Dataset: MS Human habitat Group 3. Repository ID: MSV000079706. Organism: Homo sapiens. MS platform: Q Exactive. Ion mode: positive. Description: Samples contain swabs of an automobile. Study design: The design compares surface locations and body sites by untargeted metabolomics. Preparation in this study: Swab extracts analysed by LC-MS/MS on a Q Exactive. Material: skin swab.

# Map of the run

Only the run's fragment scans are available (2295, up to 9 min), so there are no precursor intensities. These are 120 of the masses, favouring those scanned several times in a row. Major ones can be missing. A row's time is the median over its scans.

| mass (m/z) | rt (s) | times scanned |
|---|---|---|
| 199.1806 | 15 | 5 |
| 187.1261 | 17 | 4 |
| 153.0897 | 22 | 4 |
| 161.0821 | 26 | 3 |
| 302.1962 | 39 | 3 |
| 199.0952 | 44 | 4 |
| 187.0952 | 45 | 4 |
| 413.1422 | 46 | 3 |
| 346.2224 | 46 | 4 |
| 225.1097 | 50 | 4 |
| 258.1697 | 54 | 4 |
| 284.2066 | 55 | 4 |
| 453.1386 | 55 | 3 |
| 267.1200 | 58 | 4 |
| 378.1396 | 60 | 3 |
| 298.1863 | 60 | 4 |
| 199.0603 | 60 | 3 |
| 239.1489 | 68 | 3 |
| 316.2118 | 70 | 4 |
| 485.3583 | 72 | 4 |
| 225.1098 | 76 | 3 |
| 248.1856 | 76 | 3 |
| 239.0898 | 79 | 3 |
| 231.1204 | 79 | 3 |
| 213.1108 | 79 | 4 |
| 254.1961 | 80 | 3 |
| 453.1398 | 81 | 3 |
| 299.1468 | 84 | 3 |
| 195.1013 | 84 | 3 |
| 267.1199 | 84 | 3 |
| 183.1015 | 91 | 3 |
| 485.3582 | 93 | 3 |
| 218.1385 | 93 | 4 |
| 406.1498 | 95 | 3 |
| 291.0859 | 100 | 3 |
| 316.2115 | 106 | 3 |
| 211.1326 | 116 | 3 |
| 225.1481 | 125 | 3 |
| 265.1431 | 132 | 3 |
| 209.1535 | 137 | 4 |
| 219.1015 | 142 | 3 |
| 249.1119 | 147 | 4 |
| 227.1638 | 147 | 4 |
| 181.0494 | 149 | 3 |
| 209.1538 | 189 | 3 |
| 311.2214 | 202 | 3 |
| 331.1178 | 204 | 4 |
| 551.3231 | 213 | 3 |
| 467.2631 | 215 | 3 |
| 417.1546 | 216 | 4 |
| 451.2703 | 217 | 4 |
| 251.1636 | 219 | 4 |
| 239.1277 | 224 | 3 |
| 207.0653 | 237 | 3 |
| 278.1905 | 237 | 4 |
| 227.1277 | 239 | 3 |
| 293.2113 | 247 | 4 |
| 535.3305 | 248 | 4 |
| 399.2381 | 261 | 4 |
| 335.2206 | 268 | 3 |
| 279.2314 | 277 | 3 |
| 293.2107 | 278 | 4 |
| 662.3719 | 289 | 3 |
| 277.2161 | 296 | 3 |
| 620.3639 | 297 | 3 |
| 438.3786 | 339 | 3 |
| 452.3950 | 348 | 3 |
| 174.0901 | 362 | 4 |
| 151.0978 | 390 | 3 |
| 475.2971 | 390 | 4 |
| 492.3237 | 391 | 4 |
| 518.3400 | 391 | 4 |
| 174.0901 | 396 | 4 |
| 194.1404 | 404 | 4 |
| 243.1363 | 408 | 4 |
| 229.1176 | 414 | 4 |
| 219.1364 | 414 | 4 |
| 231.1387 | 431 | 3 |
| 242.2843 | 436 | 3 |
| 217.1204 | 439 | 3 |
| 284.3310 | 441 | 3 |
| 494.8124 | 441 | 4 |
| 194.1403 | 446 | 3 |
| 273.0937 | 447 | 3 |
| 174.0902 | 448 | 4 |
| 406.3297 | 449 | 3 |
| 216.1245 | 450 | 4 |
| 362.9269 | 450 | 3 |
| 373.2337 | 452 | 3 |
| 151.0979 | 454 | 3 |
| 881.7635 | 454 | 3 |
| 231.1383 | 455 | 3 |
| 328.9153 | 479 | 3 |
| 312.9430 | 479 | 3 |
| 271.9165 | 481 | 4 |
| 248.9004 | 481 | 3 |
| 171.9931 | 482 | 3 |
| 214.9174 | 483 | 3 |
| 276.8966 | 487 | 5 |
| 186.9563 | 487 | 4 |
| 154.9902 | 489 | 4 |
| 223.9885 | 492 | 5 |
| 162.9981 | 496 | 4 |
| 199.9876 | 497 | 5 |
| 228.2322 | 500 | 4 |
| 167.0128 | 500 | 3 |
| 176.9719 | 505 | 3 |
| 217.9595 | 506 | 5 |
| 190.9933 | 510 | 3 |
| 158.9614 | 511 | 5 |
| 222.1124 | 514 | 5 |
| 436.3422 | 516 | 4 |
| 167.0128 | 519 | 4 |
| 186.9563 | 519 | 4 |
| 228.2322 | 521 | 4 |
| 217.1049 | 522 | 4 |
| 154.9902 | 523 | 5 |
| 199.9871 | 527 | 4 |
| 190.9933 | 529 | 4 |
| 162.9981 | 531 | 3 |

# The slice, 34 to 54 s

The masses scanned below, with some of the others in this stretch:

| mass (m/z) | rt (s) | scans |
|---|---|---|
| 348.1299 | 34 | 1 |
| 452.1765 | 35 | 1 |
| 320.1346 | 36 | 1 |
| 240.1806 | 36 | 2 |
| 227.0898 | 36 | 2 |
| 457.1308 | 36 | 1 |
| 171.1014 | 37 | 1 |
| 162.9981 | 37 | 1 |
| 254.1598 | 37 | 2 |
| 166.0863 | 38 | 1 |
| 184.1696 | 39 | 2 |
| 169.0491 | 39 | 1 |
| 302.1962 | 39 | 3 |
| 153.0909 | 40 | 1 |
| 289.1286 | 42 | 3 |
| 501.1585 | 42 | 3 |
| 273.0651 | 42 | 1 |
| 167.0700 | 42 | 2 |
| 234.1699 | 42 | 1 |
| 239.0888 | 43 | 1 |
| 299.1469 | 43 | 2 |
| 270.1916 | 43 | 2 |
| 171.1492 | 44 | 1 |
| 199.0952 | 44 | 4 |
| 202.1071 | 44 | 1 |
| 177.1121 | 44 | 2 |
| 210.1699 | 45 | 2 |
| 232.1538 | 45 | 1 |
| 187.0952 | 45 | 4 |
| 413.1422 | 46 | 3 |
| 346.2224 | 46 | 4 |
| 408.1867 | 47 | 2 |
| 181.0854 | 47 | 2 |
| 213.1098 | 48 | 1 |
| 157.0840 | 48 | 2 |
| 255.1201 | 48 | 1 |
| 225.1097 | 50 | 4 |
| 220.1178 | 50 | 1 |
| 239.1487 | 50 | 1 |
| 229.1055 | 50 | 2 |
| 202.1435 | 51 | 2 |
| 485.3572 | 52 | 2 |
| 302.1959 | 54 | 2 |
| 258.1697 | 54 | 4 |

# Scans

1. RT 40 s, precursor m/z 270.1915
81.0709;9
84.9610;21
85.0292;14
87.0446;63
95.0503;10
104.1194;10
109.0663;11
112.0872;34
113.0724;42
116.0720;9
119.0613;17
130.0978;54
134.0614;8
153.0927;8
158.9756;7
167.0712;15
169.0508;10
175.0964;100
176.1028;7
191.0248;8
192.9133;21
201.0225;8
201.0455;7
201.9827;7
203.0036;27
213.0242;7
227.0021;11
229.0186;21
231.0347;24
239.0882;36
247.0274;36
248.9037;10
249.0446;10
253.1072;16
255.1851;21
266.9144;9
Tentative composition C11H28NO6+. This scan alone may not settle the call.

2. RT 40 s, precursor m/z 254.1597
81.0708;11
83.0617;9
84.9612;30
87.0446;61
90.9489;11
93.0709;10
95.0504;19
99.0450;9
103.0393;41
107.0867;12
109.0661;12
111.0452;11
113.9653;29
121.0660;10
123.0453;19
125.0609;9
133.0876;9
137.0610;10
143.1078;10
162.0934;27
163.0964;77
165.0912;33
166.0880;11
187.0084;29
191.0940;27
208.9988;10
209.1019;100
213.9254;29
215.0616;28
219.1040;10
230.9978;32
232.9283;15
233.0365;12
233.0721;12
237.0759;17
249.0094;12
The ion is C10H24NO6+. This scan alone may not settle the call.

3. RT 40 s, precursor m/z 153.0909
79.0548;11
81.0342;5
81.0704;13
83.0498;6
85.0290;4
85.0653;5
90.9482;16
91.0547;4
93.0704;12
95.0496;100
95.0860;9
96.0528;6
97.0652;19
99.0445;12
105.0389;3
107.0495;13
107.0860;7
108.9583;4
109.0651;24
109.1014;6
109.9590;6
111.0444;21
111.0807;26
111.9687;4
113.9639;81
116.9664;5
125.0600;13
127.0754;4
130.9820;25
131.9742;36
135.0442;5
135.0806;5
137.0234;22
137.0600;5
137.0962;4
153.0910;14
C9H13O2+; most likely C9H12O2 as [M+H]+. No structure assigned. Confidence 0.70.
Assigned peaks: 153.0910: precursor; 137.0600: C8H9O2+; 127.0754: C7H11O2+; 125.0600: C7H9O2+; 111.0807: C7H11O+; 111.0444: C6H7O2+; 109.1014: C8H13+; 109.0651: C7H9O+; 107.0860: C8H11+; 107.0495: C7H7O+; 99.0445: C5H7O2+; 97.0652: C6H9O+; 95.0860: C7H11+; 95.0496: C6H7O+; 93.0704: C7H9+; 91.0547: C7H7+; 85.0653: C5H9O+; 83.0498: C5H7O+; 81.0704: C6H9+; 81.0342: C5H5O+; 79.0548: C6H7+

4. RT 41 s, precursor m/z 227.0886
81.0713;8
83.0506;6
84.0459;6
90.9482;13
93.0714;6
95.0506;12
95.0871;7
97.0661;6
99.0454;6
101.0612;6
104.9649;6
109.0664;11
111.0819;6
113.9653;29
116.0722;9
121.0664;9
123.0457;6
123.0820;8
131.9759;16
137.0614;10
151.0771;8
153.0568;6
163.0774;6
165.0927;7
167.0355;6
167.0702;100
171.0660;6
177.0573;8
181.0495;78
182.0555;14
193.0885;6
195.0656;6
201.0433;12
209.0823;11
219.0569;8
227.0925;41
The ion is C9H16NaO5+. This ion alone may not settle the call.

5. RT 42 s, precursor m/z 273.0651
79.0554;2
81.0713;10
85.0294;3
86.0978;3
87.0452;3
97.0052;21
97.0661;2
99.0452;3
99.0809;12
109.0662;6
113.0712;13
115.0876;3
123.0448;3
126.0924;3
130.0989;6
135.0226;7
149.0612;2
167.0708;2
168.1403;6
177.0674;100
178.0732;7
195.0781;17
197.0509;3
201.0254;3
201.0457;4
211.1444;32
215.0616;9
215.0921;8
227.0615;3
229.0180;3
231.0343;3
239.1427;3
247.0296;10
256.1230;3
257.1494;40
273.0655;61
Fragments with one fitting formula: 113.0712 C5H9N2O+, 99.0809 C6H11O+.

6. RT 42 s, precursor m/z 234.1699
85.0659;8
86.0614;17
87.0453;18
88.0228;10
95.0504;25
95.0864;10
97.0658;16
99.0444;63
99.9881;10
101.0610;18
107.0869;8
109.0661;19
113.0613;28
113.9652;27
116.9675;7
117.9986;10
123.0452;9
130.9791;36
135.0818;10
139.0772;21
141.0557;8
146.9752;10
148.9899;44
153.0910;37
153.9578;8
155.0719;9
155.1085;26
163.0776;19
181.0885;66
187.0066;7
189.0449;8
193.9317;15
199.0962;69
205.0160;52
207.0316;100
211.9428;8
C11H24NO4+; most likely C11H20O4 as [M+NH4]+. No structure assigned. Some main peaks are unassigned, so the spectrum may be mixed.

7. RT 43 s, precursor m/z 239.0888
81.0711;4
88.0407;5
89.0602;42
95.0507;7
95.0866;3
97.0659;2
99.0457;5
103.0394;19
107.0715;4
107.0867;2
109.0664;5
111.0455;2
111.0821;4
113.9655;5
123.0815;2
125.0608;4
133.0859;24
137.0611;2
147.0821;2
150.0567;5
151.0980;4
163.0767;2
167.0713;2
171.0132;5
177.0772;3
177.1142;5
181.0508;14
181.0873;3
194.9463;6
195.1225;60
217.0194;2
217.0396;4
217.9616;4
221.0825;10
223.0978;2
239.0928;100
Fragments with one fitting formula: 151.0980 C7H11N4+, 133.0859 C6H13O3+, 103.0394 C4H7O3+, 89.0602 C4H9O2+.

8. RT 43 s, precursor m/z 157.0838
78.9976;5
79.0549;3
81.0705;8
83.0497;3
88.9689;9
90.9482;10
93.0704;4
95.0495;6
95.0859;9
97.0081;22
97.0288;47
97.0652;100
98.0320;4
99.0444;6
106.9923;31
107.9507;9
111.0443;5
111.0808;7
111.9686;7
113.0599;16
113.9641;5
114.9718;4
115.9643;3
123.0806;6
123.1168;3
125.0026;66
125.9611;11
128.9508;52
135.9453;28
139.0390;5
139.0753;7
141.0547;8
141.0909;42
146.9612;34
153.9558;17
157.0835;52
Tentative composition C6H14NaO3+. The call may need more than this one scan. Some main peaks are unassigned, so the spectrum may be mixed.

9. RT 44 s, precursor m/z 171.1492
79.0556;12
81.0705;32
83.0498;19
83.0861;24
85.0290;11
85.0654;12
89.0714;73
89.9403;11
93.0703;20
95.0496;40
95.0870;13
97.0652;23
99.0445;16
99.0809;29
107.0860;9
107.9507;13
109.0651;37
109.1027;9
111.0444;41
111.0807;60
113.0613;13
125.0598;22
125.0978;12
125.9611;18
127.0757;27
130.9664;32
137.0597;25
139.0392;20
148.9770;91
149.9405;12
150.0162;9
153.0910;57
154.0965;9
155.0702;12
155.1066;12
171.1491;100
The ion is C9H19N2O+. This scan alone may not settle the call. Some main peaks are unassigned, so the spectrum may be mixed.

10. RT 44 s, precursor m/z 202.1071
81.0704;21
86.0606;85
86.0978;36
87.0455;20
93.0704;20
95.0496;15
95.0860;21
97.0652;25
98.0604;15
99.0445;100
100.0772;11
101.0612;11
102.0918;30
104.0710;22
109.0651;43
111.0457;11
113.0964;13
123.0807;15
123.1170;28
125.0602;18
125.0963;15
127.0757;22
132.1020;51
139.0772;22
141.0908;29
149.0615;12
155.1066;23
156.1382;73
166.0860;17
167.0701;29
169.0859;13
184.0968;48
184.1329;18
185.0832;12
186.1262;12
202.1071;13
Tentatively 4-(4-oxopentanoylamino)butanoic acid, CC(=O)CCC(=O)NCCCC(=O)O (C9H15NO4, [M+H]+). Confidence 0.52.
Assigned peaks: 202.1071: precursor; 184.0968: C9H14NO3+; 167.0701: C9H11O3+; 166.0860: C9H12NO2+; 141.0908: C8H13O2+; 132.1020: C6H14NO2+; 127.0757: C7H11O2+; 125.0602: C7H9O2+; 113.0964: C7H13O+; 109.0651: C7H9O+; 104.0710: C4H10NO2+; 102.0918: C5H12NO+; 99.0445: C5H7O2+; 98.0604: C5H8NO+; 97.0652: C6H9O+; 95.0860: C7H11+; 95.0496: C6H7O+; 93.0704: C7H9+; 86.0606: C4H8NO+; 81.0704: C6H9+
Candidates for C9H15NO4 [M+H]+, with the chance of each: 0.52 4-(4-oxopentanoylamino)butanoic acid, CC(=O)CCC(=O)NCCCC(=O)O; 0.48 other

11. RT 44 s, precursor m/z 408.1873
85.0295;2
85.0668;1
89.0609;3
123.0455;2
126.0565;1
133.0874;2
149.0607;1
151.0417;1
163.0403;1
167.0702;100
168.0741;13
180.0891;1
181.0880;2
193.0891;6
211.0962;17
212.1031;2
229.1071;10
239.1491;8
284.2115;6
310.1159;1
Tentatively COc1cc(CC(O)CO)cc(OC)c1OC1OC(CO)C(O)C(O)C1O or a related isomer (C17H26O10, [M+NH4]+). Confidence 0.52.
Assigned peaks: 239.1491: C10H23O6+; 229.1071: C11H17O5+; 211.0962: C11H15O4+; 167.0702: C9H11O3+

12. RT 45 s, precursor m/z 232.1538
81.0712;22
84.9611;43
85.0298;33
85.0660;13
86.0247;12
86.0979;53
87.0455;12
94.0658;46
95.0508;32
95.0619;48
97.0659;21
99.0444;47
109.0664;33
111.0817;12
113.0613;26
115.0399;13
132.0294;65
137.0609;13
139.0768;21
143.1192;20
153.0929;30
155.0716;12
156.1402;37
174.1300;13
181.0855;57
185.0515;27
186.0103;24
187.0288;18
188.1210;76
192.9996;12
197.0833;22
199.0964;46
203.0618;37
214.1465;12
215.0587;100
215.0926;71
Tentative composition C11H22NO4+. Some main peaks are unassigned, so the spectrum may be mixed.

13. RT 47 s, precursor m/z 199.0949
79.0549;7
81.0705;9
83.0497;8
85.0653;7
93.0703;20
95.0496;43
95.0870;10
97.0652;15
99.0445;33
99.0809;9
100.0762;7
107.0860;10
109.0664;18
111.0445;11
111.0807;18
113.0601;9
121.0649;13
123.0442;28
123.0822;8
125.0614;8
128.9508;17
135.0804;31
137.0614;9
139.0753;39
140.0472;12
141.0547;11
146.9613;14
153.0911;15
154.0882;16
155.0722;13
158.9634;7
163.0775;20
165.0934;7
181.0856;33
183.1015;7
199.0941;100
Precursor loses H2O to 181.0856. Fragments with one fitting formula: 141.0547 C7H9O3+, 123.0442 C7H7O2+, 121.0649 C8H9O+, 113.0601 C6H9O2+, 111.0807 C7H11O+, 111.0445 C6H7O2+, 99.0809 C6H11O+, 99.0445 C5H7O2+, 93.0703 C7H9+, 85.0653 C5H9O+.

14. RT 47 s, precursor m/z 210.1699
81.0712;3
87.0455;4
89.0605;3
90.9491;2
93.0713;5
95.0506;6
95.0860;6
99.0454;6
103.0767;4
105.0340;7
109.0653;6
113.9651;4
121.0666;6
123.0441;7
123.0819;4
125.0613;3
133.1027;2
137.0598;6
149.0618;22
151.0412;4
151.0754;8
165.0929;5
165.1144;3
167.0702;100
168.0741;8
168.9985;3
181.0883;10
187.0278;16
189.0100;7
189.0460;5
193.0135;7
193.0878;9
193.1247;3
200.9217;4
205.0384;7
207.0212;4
No confident match or formula.

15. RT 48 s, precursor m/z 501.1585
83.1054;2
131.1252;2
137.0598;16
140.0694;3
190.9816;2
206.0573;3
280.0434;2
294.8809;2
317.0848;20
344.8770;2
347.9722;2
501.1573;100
C20H30NaO13+; most likely C20H30O13 as [M+Na]+. No structure assigned. This scan alone may not settle the call. Confidence 0.92.
Assigned peaks: 501.1573: precursor; 317.0848: C11H18NaO9+; 206.0573: C11H10O4+•; 190.9816: C5H3O8+; 137.0598: C8H9O2+

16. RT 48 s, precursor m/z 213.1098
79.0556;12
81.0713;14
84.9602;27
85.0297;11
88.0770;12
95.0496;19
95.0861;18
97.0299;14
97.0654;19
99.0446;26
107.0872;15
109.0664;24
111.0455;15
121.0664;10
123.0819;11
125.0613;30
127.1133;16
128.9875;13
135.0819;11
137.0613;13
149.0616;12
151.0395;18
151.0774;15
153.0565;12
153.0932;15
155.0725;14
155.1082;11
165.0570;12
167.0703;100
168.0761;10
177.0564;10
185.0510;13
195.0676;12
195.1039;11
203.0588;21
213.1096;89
Tentative composition C9H18NaO4+. The call may need more than this one scan. Some main peaks are unassigned, so the spectrum may be mixed.

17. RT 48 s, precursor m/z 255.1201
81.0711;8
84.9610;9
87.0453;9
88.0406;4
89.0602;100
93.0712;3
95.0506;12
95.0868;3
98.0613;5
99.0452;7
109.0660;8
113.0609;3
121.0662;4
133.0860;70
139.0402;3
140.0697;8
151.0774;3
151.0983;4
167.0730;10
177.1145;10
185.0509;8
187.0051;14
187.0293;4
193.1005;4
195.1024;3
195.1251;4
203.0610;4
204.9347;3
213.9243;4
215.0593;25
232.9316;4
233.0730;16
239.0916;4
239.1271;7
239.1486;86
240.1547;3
Fragments with one fitting formula: 133.0860 C6H13O3+, 89.0602 C4H9O2+.

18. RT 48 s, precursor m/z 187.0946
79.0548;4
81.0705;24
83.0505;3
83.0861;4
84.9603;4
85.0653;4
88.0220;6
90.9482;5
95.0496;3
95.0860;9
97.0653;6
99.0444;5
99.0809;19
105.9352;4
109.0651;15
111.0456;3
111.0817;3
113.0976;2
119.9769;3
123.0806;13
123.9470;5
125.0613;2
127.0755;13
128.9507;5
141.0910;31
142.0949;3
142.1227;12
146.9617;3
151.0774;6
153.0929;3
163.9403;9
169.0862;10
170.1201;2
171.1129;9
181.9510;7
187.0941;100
Fragments with one fitting formula: 141.0910 C8H13O2+.

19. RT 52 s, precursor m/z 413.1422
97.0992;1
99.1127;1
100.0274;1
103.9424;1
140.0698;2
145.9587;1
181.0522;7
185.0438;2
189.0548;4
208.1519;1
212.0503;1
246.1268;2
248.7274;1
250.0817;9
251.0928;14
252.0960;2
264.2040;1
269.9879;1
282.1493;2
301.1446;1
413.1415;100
Elutes with scan 11, and the two masses fit one molecule, C17H26O10, as [M+NH4]+ there and [M+Na]+ here. So this ion is probably C17H26NaO10+.
Assigned peaks: 413.1415: precursor; 251.0928: C13H15O5+; 250.0817: C11H15NaO5+•; 189.0548: C11H9O3+; 185.0438: C8H9O5+
Candidates for C17H26O10 [M+Na]+, with the chance of each: 0.43 COc1cc(CC(O)CO)cc(OC)c1OC1OC(CO)C(O)C(O)C1O; 0.57 other

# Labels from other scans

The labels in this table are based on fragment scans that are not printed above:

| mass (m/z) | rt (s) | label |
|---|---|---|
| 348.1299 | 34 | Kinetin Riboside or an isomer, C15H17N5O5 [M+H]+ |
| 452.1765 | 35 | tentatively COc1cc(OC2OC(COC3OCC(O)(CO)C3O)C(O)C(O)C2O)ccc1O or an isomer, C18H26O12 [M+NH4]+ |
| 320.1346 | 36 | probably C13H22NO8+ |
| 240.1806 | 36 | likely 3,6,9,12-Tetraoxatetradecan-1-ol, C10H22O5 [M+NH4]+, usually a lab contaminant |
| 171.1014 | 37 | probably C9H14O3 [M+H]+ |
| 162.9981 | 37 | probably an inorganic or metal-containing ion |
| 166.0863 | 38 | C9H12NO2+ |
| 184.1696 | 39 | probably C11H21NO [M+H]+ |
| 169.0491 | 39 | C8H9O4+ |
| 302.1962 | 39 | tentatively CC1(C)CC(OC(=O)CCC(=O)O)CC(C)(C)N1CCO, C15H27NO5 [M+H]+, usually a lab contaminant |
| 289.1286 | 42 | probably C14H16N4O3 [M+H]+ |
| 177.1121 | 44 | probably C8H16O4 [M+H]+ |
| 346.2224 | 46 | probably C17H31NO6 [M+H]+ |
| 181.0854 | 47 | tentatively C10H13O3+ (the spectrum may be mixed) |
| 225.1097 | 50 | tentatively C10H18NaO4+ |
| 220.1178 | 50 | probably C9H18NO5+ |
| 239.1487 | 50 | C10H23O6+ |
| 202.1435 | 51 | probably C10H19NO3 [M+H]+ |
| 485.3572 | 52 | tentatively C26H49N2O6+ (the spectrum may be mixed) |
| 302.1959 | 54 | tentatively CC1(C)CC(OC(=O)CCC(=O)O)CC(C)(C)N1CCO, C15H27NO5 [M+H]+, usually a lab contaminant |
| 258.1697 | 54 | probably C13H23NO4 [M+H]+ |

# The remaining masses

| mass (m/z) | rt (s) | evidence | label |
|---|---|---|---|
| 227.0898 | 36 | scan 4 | probably C9H16NaO5+ |
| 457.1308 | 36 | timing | probably [M+Na]+ of the molecule that gives 452.1765 (C18H26O12) |
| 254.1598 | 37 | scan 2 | probably C10H24NO6+ |
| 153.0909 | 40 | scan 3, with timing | probably [M+H-H2O]+ of the molecule that gives 171.1014 (C9H14O3) |
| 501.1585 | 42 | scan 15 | probably C20H30O13 [M+Na]+ |
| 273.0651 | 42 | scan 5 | no label |
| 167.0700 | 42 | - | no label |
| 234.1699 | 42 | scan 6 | probably C11H20O4 [M+NH4]+ (the spectrum may be mixed) |
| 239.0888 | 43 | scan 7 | no label |
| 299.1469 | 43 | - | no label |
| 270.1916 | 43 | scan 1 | tentatively C11H28NO6+ |
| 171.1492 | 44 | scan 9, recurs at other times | probably C9H19N2O+ (the spectrum may be mixed) (perhaps background, or a peak's tail) |
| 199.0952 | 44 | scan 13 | no label |
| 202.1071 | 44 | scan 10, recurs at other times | tentatively 4-(4-oxopentanoylamino)butanoic acid, C9H15NO4 [M+H]+ (perhaps background, or a peak's tail) |
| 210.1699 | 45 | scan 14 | no label |
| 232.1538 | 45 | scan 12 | tentatively C11H22NO4+ (the spectrum may be mixed) |
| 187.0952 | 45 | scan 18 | no label |
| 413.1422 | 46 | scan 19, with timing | probably [M+Na]+ of the molecule that gives 408.1867 (tentatively COc1cc(CC(O)CO)cc(OC)c1OC1OC(CO)C(O)C(O)C1O or an isomer) |
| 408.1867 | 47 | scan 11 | tentatively COc1cc(CC(O)CO)cc(OC)c1OC1OC(CO)C(O)C(O)C1O or an isomer, C17H26O10 [M+NH4]+ |
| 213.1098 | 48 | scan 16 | tentatively C9H18NaO4+ (the spectrum may be mixed) |
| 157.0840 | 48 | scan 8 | tentatively C6H14NaO3+ (the spectrum may be mixed) |
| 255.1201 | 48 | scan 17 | no label |
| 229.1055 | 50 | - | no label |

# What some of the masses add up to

- At 35 s, 2 masses probably come from one molecule, tentatively COc1cc(OC2OC(COC3OCC(O)(CO)C3O)C(O)C(O)C2O)ccc1O or an isomer (C18H26O12): 452.1765 [M+NH4]+ and 457.1308 [M+Na]+.
- At 37 s, 2 masses probably come from one molecule, C9H14O3: 171.1014 [M+H]+ and 153.0909 [M+H-H2O]+.
- At 47 s, 2 masses probably come from one molecule, tentatively COc1cc(CC(O)CO)cc(OC)c1OC1OC(CO)C(O)C(O)C1O or an isomer (C17H26O10): 408.1867 [M+NH4]+ and 413.1422 [M+Na]+.